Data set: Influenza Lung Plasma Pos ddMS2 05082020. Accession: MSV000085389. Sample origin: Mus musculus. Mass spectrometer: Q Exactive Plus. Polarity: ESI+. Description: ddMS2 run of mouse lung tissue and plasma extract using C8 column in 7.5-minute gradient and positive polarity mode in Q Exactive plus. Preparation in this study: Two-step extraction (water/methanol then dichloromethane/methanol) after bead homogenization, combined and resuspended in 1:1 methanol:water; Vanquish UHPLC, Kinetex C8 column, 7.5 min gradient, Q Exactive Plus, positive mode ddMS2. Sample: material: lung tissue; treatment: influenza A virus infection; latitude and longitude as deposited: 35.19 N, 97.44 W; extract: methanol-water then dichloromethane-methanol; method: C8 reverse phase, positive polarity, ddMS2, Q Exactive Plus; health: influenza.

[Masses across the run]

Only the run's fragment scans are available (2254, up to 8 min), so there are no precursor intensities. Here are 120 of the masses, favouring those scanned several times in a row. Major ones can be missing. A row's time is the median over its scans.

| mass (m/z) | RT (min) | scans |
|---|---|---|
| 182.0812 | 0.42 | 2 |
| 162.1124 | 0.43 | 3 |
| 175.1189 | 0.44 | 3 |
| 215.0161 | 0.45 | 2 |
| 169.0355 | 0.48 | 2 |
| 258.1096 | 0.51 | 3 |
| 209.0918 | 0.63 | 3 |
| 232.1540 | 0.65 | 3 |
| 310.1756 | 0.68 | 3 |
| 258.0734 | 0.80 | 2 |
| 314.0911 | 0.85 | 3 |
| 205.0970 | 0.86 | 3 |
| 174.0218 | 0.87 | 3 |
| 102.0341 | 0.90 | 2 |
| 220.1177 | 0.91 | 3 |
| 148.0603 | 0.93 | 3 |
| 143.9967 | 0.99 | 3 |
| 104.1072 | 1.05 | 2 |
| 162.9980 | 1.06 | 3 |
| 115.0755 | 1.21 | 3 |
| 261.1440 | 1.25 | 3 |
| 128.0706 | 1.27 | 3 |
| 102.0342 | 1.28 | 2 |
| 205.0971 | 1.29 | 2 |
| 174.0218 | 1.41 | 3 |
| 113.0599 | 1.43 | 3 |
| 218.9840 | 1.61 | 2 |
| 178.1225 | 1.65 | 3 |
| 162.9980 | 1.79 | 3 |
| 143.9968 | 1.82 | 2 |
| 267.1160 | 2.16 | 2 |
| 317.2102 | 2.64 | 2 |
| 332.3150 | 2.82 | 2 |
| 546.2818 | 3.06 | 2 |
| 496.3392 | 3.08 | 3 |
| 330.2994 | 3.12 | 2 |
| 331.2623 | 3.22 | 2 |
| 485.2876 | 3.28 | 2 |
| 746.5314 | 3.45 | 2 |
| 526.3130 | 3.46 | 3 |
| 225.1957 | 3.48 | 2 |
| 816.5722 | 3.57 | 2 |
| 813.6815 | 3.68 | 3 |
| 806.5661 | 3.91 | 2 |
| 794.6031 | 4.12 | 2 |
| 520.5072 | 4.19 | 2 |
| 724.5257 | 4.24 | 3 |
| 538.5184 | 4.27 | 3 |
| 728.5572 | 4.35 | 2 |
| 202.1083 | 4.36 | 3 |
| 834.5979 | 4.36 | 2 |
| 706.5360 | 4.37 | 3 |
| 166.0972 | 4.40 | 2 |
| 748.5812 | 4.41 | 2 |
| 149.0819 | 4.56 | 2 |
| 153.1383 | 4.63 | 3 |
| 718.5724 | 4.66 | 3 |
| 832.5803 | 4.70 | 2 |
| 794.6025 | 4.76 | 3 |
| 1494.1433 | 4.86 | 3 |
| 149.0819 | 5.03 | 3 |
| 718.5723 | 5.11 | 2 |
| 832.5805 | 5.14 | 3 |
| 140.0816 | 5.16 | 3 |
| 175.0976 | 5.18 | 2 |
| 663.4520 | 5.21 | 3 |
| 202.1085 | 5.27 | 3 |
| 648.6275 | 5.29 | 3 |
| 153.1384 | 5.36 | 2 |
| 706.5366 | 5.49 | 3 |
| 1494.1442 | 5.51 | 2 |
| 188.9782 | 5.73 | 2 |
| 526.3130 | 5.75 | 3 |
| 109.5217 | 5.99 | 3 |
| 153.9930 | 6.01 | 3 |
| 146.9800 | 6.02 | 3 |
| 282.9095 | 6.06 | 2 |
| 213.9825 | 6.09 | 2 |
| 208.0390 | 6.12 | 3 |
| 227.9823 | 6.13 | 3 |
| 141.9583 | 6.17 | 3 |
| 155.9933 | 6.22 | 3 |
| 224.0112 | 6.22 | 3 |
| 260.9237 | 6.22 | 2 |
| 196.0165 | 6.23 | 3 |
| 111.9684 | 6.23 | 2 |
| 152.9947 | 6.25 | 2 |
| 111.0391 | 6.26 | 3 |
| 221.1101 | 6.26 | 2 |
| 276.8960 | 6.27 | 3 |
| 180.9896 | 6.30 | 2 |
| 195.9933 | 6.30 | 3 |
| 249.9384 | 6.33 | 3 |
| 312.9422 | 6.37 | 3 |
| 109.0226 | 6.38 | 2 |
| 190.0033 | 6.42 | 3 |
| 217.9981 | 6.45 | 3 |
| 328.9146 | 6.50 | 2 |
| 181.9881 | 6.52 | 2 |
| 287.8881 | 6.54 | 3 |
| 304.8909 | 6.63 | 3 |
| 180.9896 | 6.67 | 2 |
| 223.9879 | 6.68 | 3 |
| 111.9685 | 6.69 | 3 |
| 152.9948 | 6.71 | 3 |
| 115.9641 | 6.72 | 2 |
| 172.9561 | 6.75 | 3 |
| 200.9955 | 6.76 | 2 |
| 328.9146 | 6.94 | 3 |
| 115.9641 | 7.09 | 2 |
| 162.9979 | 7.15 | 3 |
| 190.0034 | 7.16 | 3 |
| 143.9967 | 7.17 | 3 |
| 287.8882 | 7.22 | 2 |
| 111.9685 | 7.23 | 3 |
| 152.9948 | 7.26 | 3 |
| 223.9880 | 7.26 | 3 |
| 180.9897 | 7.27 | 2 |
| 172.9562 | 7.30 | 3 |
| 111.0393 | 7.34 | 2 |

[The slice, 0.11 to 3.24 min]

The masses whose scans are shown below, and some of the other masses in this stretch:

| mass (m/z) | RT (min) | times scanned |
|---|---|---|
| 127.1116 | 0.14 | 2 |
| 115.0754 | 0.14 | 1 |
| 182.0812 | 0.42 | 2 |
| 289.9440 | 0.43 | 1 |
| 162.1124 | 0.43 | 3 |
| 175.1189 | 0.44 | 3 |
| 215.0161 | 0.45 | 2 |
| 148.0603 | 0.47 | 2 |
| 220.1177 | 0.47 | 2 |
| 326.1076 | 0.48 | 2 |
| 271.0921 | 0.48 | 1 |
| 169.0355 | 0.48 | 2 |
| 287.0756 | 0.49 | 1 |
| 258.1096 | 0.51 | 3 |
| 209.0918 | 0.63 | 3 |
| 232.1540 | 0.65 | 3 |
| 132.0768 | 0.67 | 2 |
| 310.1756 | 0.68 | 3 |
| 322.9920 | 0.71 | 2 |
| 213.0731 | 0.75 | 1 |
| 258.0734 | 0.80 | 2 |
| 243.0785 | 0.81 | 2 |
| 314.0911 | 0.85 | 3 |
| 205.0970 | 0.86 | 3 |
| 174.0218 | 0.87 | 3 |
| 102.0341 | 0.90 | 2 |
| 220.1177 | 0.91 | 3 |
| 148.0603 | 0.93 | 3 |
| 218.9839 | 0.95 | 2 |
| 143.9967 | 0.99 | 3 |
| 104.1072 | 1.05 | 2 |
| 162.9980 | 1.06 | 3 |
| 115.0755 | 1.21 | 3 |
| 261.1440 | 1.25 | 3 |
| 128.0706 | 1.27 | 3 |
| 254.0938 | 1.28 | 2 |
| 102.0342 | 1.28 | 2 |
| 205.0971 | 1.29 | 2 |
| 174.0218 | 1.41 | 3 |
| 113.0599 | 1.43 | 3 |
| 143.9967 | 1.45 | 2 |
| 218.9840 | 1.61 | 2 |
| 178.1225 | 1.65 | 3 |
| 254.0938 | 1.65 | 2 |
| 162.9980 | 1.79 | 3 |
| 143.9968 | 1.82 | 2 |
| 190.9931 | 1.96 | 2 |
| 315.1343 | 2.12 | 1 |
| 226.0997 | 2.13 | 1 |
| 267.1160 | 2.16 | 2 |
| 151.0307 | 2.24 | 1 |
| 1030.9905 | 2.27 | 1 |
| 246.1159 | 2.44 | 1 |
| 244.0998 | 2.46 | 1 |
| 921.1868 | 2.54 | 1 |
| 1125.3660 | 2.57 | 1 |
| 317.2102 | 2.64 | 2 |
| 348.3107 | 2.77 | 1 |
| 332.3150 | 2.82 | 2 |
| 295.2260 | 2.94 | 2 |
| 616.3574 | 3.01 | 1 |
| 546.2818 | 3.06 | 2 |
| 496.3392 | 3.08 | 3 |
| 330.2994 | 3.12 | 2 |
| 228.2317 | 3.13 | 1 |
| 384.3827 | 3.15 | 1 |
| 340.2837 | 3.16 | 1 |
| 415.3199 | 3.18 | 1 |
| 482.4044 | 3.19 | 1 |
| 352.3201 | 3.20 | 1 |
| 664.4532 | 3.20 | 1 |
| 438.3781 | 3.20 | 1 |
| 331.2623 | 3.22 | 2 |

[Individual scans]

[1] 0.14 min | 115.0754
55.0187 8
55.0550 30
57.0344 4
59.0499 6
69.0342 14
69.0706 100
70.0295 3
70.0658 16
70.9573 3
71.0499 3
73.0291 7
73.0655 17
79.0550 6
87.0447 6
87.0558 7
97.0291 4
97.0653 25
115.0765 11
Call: Losses from the precursor: H2O to 97.0653, C2H2O to 73.0655, CH2O2 to 69.0706, C2H4O2 to 55.0550. Low-mass fragments fit 97.0653 C6H9O+, 87.0558 C3H7N2O+, 87.0447 C4H7O2+, 73.0655 C4H9O+, 73.0291 C3H5O2+, 70.0658 C4H8N+, 69.0706 C5H9+, 69.0342 C4H5O+, 59.0499 C3H7O+, 55.0550 C4H7+, 55.0187 C3H3O+. Possible markers: 70.0658 (proline immonium).

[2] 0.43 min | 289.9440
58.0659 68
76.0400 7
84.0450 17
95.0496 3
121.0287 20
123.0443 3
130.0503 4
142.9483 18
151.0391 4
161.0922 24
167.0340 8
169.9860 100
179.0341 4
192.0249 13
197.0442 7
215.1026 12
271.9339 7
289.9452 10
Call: Low-mass fragments fit 84.0450 C4H6NO+, 76.0400 C2H6NO2+, 58.0659 C3H8N+. Possible markers: 84.0450 (glutamate or glutamine fragment).

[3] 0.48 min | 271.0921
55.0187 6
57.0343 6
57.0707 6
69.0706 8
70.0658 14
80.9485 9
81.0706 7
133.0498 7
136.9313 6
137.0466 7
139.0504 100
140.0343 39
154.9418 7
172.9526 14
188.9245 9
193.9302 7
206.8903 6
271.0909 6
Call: Formula candidates: C11H15N2O6+ 0.54. Top candidate: [M+H]+ of C11H14N2O6. If C11H15N2O6+: assigned product ions: 140.0343 C6H6NO3+, 139.0504 C6H7N2O2+, 133.0498 C5H9O4+, 81.0706 C6H9+, 70.0658 C4H8N+, 69.0706 C5H9+, 57.0707 C4H9+, 57.0343 C3H5O+, 55.0187 C3H3O+. Losses from the precursor: C5H8O4 to 139.0504.

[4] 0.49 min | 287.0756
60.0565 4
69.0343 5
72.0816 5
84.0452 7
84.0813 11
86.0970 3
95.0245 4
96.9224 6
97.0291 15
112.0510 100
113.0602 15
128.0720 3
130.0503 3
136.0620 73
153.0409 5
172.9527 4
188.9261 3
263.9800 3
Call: Low-mass fragments fit 113.0602 C6H9O2+, 112.0510 C4H6N3O+, 97.0291 C5H5O2+, 84.0813 C5H10N+, 84.0452 C4H6NO+.

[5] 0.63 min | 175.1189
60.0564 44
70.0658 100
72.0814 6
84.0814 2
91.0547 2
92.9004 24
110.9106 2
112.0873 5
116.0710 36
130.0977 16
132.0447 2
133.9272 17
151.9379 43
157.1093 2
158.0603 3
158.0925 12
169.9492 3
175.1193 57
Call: [M+H]+ of C6H14N4O2, probably Arginine, NC(N)=NCCCC(N)C(=O)O. (p = 0.88). Class: Carboxylic acids and derivatives.
Peak assignments:
  m/z 175.1193 C6H15N4O2+ precursor
  m/z 158.0925 C6H12N3O2+ (loss of NH3)
  m/z 130.0977 C5H12N3O+ (loss of CH3NO)
  m/z 116.0710 C5H10NO2+ (piece *CCCC(N)C(=O)O)
  m/z 112.0873 C5H10N3+ (loss of CH5NO2)
  m/z 72.0814 C4H10N+
  m/z 70.0658 C4H8N+
Chance of each structure for C6H14N4O2 [M+H]+:
  Arginine, NC(N)=NCCCC(N)C(=O)O: 0.88
  other: 0.12

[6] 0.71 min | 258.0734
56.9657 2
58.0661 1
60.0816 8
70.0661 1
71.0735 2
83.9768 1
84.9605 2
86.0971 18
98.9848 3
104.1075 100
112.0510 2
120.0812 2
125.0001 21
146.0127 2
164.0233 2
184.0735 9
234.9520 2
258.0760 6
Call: [M+K]+ of C9H17NO5, probably pantothenic acid, CC(C)(CO)C(O)C(=O)NCCC(=O)O. Another ion of the same compound would help confirm this. (p = 0.77).
Peak assignments:
  m/z 258.0760 C9H17KNO5+ precursor
  m/z 125.0001 C4H6KO2+
  m/z 104.1075 C5H14NO+
  m/z 86.0971 C5H12N+
  m/z 60.0816 C3H10N+

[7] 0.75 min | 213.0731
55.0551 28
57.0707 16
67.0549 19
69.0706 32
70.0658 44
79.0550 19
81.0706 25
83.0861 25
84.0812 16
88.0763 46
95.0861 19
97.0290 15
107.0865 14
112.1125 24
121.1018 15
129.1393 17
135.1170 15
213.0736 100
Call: Low-mass fragments fit 83.0861 C6H11+, 81.0706 C6H9+, 69.0706 C5H9+, 67.0549 C5H7+, 57.0707 C4H9+, 55.0551 C4H7+.

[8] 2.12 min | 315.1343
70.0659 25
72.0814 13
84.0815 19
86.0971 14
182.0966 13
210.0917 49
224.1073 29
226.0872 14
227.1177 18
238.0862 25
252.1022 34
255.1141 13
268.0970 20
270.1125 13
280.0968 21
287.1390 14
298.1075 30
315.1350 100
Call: Ion C17H19N2O4+, likely [M+H]+ of C17H18N2O4; structure open. (p = 0.71).
Peak assignments:
  m/z 315.1350 C17H19N2O4+ precursor
  m/z 298.1075 C17H16NO4+ (loss of NH3)
  m/z 287.1390 C16H19N2O3+ (loss of CO)
  m/z 280.0968 C17H14NO3+ (loss of H2O + NH3)
  m/z 270.1125 C16H16NO3+ (loss of CH3NO)
  m/z 268.0970 C16H14NO3+ (loss of CH5NO)
  m/z 255.1141 C15H15N2O2+ (loss of C2H4O2)
  m/z 252.1022 C16H14NO2+ (loss of CH5NO2)
  m/z 238.0862 C15H12NO2+ (loss of C2H7NO2)
  m/z 227.1177 C14H15N2O+ (loss of C3H4O3)
  m/z 226.0872 C14H12NO2+ (loss of C3H7NO2)
  m/z 224.1073 C15H14NO+ (loss of C2H5NO3)
  m/z 210.0917 C14H12NO+
  m/z 182.0966 C13H12N+
  m/z 86.0971 C5H12N+
  m/z 84.0815 C5H10N+
  m/z 72.0814 C4H10N+
  m/z 70.0659 C4H8N+

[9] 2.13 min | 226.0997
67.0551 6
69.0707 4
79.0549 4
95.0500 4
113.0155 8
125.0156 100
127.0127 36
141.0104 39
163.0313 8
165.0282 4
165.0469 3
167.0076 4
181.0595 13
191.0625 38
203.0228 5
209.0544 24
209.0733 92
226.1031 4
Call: Ion formula probably C12H17ClNO+. (p = 0.80).
Peak assignments:
  m/z 209.0733 C12H14ClO+ (loss of NH3)
  m/z 191.0625 C12H12Cl+ (loss of H2O + NH3)
  m/z 163.0313 C10H8Cl+
  m/z 141.0104 C7H6ClO+ (loss of C5H11N)
  m/z 125.0156 C7H6Cl+
  m/z 113.0155 C6H6Cl+
  m/z 95.0500 C6H7O+
  m/z 69.0707 C5H9+
  m/z 67.0551 C5H7+

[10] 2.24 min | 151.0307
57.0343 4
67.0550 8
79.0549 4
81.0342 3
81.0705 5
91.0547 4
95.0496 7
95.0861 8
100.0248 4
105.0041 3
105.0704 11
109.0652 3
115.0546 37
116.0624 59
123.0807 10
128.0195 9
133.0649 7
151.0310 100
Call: The ion is C9H8Cl+. A better scan would help confirm this. (p = 0.97).
Peak assignments:
  m/z 151.0310 C9H8Cl+ precursor
  m/z 116.0624 C9H8+•
  m/z 115.0546 C9H7+ (loss of HCl)
  m/z 91.0547 C7H7+ (loss of C2HCl)
  m/z 79.0549 C6H7+ (loss of C3HCl)
  m/z 67.0550 C5H7+ (loss of C4HCl)

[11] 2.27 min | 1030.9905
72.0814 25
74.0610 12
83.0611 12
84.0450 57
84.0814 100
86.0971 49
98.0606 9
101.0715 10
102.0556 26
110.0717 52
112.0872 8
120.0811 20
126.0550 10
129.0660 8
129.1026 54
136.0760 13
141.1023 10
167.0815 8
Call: Low-mass fragments fit 129.0660 C5H9N2O2+, 120.0811 C8H10N+, 112.0872 C5H10N3+, 110.0717 C5H8N3+, 102.0556 C4H8NO2+, 101.0715 C4H9N2O+, 98.0606 C5H8NO+, 86.0971 C5H12N+, 84.0814 C5H10N+, 84.0450 C4H6NO+, 83.0611 C4H7N2+, 74.0610 C3H8NO+, 72.0814 C4H10N+. Possible markers: 120.0811 (phenylalanine immonium), 110.0717 (histidine immonium), 86.0971 (leucine or isoleucine immonium).

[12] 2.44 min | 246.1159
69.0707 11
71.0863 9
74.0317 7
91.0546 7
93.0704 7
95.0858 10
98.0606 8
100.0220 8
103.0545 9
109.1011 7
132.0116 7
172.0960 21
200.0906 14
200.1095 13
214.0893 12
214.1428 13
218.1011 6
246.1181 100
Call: Ion formula probably C11H20NO3S+. A better scan would help confirm this. (p = 0.87).
Peak assignments:
  m/z 246.1181 C11H20NO3S+ precursor
  m/z 132.0116 C4H6NO2S+
  m/z 109.1011 C8H13+
  m/z 103.0545 C8H7+
  m/z 100.0220 C4H6NS+
  m/z 98.0606 C5H8NO+
  m/z 95.0858 C7H11+
  m/z 93.0704 C7H9+
  m/z 91.0546 C7H7+
  m/z 71.0863 C5H11+
  m/z 69.0707 C5H9+

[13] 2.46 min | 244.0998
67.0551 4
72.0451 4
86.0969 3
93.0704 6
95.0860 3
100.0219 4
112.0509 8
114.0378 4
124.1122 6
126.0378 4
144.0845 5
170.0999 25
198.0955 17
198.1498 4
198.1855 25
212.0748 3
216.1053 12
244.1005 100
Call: Ion C11H18NO3S+, likely [M+H]+ of C11H17NO3S; structure open. (p = 0.81).
Peak assignments:
  m/z 244.1005 C11H18NO3S+ precursor
  m/z 216.1053 C10H18NO2S+ (loss of CO)
  m/z 212.0748 C10H14NO2S+ (loss of CH4O)
  m/z 198.0955 C10H16NOS+ (loss of CH2O2)
  m/z 170.0999 C9H16NS+ (loss of C2H2O3)
  m/z 144.0845 C7H14NS+
  m/z 126.0378 C6H8NS+
  m/z 124.1122 C8H14N+
  m/z 114.0378 C5H8NS+
  m/z 100.0219 C4H6NS+
  m/z 95.0860 C7H11+
  m/z 93.0704 C7H9+
  m/z 86.0969 C5H12N+
  m/z 72.0451 C3H6NO+
  m/z 67.0551 C5H7+

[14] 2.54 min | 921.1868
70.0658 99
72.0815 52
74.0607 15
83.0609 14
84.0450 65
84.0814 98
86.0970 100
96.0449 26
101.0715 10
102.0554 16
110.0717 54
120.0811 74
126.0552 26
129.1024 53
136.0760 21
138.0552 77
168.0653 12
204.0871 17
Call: Low-mass fragments fit 120.0811 C8H10N+, 110.0717 C5H8N3+, 102.0554 C4H8NO2+, 101.0715 C4H9N2O+, 96.0449 C5H6NO+, 86.0970 C5H12N+, 84.0814 C5H10N+, 84.0450 C4H6NO+, 83.0609 C4H7N2+, 74.0607 C3H8NO+, 72.0815 C4H10N+, 70.0658 C4H8N+. Possible markers: 120.0811 (phenylalanine immonium), 110.0717 (histidine immonium), 86.0970 (leucine or isoleucine immonium).

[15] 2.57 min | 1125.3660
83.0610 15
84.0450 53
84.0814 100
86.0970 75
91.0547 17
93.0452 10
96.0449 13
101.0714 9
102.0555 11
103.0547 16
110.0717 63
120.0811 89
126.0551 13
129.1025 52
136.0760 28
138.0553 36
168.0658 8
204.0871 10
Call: Low-mass fragments fit 120.0811 C8H10N+, 110.0717 C5H8N3+, 103.0547 C8H7+, 102.0555 C4H8NO2+, 101.0714 C4H9N2O+, 96.0449 C5H6NO+, 93.0452 C5H5N2+, 91.0547 C7H7+, 86.0970 C5H12N+, 84.0814 C5H10N+, 84.0450 C4H6NO+, 83.0610 C4H7N2+. Possible markers: 120.0811 (phenylalanine immonium), 110.0717 (histidine immonium), 91.0547 (benzyl or tropylium).

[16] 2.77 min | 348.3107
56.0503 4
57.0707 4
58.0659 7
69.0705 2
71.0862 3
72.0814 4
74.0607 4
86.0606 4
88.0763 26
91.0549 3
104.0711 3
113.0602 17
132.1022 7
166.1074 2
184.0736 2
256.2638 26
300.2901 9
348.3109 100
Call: Ion formula probably C19H42NO4+. A better scan would help confirm this. (p = 0.87).
Peak assignments:
  m/z 348.3109 C19H42NO4+ precursor
  m/z 300.2901 C18H38NO2+ (loss of CH4O2)
  m/z 256.2638 C16H34NO+ (loss of C3H8O3)
  m/z 166.1074 C6H16NO4+
  m/z 132.1022 C6H14NO2+
  m/z 113.0602 C6H9O2+
  m/z 104.0711 C4H10NO2+
  m/z 91.0549 C7H7+
  m/z 88.0763 C4H10NO+
  m/z 86.0606 C4H8NO+
  m/z 74.0607 C3H8NO+
  m/z 72.0814 C4H10N+
  m/z 71.0862 C5H11+
  m/z 69.0705 C5H9+
  m/z 58.0659 C3H8N+
  m/z 57.0707 C4H9+
  m/z 56.0503 C3H6N+

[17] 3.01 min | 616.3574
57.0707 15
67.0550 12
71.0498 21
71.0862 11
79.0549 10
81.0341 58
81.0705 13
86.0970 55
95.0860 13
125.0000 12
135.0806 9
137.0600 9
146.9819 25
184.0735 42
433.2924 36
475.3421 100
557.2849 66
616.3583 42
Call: Ion formula probably C29H56NNaO9P+. Another ion of the same compound would help confirm this. (p = 0.70).
Peak assignments:
  m/z 616.3583 C29H56NNaO9P+ precursor
  m/z 557.2849 C26H47NaO9P+ (loss of C3H9N)
  m/z 475.3421 C27H48NaO5+
  m/z 433.2924 C24H42NaO5+
  m/z 146.9819 C2H5NaO4P+
  m/z 137.0600 C8H9O2+
  m/z 135.0806 C9H11O+
  m/z 95.0860 C7H11+
  m/z 86.0970 C5H12N+
  m/z 81.0705 C6H9+
  m/z 81.0341 C5H5O+
  m/z 79.0549 C6H7+
  m/z 71.0862 C5H11+
  m/z 71.0498 C4H7O+
  m/z 67.0550 C5H7+
  m/z 57.0707 C4H9+

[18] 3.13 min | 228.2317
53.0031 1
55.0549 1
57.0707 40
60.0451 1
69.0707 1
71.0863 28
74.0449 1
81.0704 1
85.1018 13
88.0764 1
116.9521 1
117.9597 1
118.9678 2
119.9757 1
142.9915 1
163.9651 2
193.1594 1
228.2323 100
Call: The ion is C14H30NO+. (p = 1.00).
Peak assignments:
  m/z 228.2323 C14H30NO+ precursor
  m/z 85.1018 C6H13+
  m/z 71.0863 C5H11+
  m/z 57.0707 C4H9+

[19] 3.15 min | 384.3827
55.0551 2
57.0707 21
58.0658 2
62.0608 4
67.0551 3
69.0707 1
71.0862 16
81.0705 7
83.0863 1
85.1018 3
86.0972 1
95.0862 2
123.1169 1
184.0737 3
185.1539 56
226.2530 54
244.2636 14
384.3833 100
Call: Ion C24H50NO2+, likely [M+H]+ of C24H49NO2; structure open. (p = 0.98).
Peak assignments:
  m/z 384.3833 C24H50NO2+ precursor
  m/z 244.2636 C15H34NO+
  m/z 226.2530 C15H32N+
  m/z 185.1539 C11H21O2+
  m/z 85.1018 C6H13+
  m/z 81.0705 C6H9+
  m/z 71.0862 C5H11+
  m/z 67.0551 C5H7+
  m/z 62.0608 C2H8NO+
  m/z 57.0707 C4H9+
Chance of each structure for C24H49NO2 [M+H]+:
  CCCCCCCCCCCCCNCCOC(=O)CCCCCCCC (in silico): 0.13
  other: 0.87

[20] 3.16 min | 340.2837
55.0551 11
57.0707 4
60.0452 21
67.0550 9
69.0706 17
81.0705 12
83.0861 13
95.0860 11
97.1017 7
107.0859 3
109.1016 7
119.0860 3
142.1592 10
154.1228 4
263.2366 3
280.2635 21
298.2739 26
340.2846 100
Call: Ion C20H38NO3+, likely [M+H]+ of C20H37NO3; structure open. (p = 0.79). Class: Fatty Acyls.
Peak assignments:
  m/z 340.2846 C20H38NO3+ precursor
  m/z 298.2739 C18H36NO2+ (loss of C2H2O)
  m/z 280.2635 C18H34NO+ (loss of C2H4O2)
  m/z 154.1228 C9H16NO+
  m/z 142.1592 C9H20N+
  m/z 119.0860 C9H11+
  m/z 109.1016 C8H13+
  m/z 107.0859 C8H11+
  m/z 97.1017 C7H13+
  m/z 95.0860 C7H11+
  m/z 83.0861 C6H11+
  m/z 81.0705 C6H9+
  m/z 69.0706 C5H9+
  m/z 67.0550 C5H7+
  m/z 60.0452 C2H6NO+
  m/z 57.0707 C4H9+
  m/z 55.0551 C4H7+

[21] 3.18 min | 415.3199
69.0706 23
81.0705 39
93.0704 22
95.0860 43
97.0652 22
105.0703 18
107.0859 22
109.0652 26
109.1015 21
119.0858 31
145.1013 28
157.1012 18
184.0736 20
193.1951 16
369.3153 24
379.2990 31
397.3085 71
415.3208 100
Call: Losses from the precursor: CH2O2 to 369.3153. Low-mass fragments fit 157.1012 C12H13+, 145.1013 C11H13+, 119.0858 C9H11+, 109.1015 C8H13+, 109.0652 C7H9O+, 107.0859 C8H11+, 105.0703 C8H9+, 97.0652 C6H9O+, 95.0860 C7H11+, 93.0704 C7H9+, 81.0705 C6H9+, 69.0706 C5H9+.

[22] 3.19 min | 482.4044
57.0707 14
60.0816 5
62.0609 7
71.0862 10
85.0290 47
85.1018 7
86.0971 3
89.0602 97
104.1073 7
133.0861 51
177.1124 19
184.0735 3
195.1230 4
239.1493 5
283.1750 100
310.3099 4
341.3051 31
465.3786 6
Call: Ion C25H56NO7+, likely [M+NH4]+ of C25H52O7; structure open. (p = 0.82).
Peak assignments:
  m/z 465.3786 C25H53O7+ (loss of NH3)
  m/z 283.1750 C12H27O7+
  m/z 239.1493 C10H23O6+
  m/z 195.1230 C8H19O5+
  m/z 85.1018 C6H13+
  m/z 85.0290 C4H5O2+
  m/z 71.0862 C5H11+
  m/z 57.0707 C4H9+

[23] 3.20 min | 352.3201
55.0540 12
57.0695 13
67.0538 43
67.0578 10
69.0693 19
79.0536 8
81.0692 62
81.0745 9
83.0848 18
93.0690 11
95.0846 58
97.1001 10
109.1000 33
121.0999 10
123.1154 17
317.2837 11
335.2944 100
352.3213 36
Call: Ion formula probably C22H42NO2+. A better scan would help confirm this.

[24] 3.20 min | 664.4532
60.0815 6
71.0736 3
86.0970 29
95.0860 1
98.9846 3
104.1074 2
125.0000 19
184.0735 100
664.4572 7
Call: Probably PC 26:1;O, C34H66NO9P, as [M+H]+. (p = 0.78).
Peak assignments:
  m/z 664.4572 C34H67NO9P+ precursor
  m/z 184.0735 C5H15NO4P+
  m/z 125.0000 C2H6O4P+
  m/z 86.0970 C5H12N+
  m/z 60.0815 C3H10N+

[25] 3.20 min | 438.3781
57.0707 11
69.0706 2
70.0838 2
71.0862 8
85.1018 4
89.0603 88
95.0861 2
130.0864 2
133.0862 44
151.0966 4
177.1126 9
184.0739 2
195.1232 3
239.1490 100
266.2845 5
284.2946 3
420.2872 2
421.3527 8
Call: Ion C23H52NO6+, likely [M+NH4]+ of C23H48O6; structure open. (p = 0.88).
Peak assignments:
  m/z 421.3527 C23H49O6+ (loss of NH3)
  m/z 239.1490 C10H23O6+
  m/z 151.0966 C6H15O4+
  m/z 85.1018 C6H13+
  m/z 71.0862 C5H11+
  m/z 57.0707 C4H9+
Chance of each structure for C23H48O6 [M+NH4]+:
  2-[2-[2-[2-(2-tridecoxyethoxy)ethoxy]ethoxy]ethoxy]ethanol, CCCCCCCCCCCCCOCCOCCOCCOCCOCCO: 0.20
  CCCCCCCCCCCC(C)OCCOCCOCCOCCOCCO (in silico): 0.11
  other: 0.69

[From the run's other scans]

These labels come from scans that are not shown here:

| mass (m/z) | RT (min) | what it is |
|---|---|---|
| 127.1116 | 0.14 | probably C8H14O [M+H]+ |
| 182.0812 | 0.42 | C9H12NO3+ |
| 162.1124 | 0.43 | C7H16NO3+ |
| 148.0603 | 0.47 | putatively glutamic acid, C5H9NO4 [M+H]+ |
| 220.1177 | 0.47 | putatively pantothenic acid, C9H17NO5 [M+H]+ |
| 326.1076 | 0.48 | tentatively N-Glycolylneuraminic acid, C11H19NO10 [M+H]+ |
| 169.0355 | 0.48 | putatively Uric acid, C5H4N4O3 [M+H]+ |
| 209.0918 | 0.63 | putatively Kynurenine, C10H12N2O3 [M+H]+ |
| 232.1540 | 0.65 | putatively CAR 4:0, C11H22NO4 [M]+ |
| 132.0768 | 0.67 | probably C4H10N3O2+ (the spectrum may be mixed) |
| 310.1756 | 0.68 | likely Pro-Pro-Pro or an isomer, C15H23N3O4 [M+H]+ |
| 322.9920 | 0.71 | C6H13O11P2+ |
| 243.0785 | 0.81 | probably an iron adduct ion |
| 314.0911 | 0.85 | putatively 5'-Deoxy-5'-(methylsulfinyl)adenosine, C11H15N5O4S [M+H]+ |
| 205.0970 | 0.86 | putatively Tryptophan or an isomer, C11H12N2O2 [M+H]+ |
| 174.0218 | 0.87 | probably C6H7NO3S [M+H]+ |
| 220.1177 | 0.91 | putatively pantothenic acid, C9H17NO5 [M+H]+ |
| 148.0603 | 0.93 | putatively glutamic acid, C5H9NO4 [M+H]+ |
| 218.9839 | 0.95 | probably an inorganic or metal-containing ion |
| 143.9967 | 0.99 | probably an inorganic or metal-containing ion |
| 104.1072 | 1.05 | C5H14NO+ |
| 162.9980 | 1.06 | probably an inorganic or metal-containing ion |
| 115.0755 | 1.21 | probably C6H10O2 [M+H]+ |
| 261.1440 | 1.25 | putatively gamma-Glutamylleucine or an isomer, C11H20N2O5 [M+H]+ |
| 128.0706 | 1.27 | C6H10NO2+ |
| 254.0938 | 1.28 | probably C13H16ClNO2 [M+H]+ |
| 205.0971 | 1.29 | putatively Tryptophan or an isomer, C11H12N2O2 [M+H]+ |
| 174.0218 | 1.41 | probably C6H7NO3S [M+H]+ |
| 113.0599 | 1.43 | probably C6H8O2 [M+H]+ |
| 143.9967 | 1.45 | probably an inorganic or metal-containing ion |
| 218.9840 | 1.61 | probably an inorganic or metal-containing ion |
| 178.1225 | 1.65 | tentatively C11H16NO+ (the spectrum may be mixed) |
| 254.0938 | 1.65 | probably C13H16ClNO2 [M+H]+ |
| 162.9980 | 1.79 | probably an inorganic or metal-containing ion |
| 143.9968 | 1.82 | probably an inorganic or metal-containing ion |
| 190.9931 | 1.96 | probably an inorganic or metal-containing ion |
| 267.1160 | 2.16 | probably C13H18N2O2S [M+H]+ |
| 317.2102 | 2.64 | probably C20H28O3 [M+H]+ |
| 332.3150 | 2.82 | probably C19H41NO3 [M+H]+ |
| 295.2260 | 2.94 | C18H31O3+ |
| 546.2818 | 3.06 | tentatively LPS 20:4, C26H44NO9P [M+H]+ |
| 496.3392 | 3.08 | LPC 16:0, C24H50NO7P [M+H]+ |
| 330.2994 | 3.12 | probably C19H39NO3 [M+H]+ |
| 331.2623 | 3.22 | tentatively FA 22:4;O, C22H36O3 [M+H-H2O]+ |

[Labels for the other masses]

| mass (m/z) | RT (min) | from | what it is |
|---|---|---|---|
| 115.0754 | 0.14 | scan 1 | unknown |
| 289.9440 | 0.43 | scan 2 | unknown |
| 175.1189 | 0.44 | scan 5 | likely Arginine, C6H14N4O2 [M+H]+ |
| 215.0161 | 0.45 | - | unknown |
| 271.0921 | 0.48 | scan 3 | unknown |
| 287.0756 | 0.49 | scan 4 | unknown |
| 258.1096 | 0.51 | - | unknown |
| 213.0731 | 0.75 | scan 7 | unknown |
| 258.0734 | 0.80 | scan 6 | likely pantothenic acid, C9H17NO5 [M+K]+ |
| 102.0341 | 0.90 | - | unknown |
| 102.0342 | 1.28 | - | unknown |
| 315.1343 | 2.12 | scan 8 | probably C17H18N2O4 [M+H]+ |
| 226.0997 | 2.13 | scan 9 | tentatively C12H17ClNO+ |
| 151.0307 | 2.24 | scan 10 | probably C9H8Cl+ |
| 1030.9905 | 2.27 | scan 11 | unknown |
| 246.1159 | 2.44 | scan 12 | tentatively C11H20NO3S+ |
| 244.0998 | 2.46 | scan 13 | probably C11H17NO3S [M+H]+ |
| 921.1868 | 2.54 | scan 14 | unknown |
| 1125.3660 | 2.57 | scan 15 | unknown |
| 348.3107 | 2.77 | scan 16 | tentatively C19H42NO4+ |
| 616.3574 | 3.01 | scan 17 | tentatively C29H56NNaO9P+ |
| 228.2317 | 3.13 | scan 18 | C14H30NO+ |
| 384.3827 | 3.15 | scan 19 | probably C24H49NO2 [M+H]+ |
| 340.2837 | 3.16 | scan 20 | probably C20H37NO3 [M+H]+ |
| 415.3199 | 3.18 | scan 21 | unknown |
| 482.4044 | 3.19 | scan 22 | probably C25H52O7 [M+NH4]+ |
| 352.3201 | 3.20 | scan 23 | tentatively C22H42NO2+ |
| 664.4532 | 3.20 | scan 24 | likely PC 26:1;O, C34H66NO9P [M+H]+ |
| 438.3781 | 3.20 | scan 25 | probably C23H48O6 [M+NH4]+ |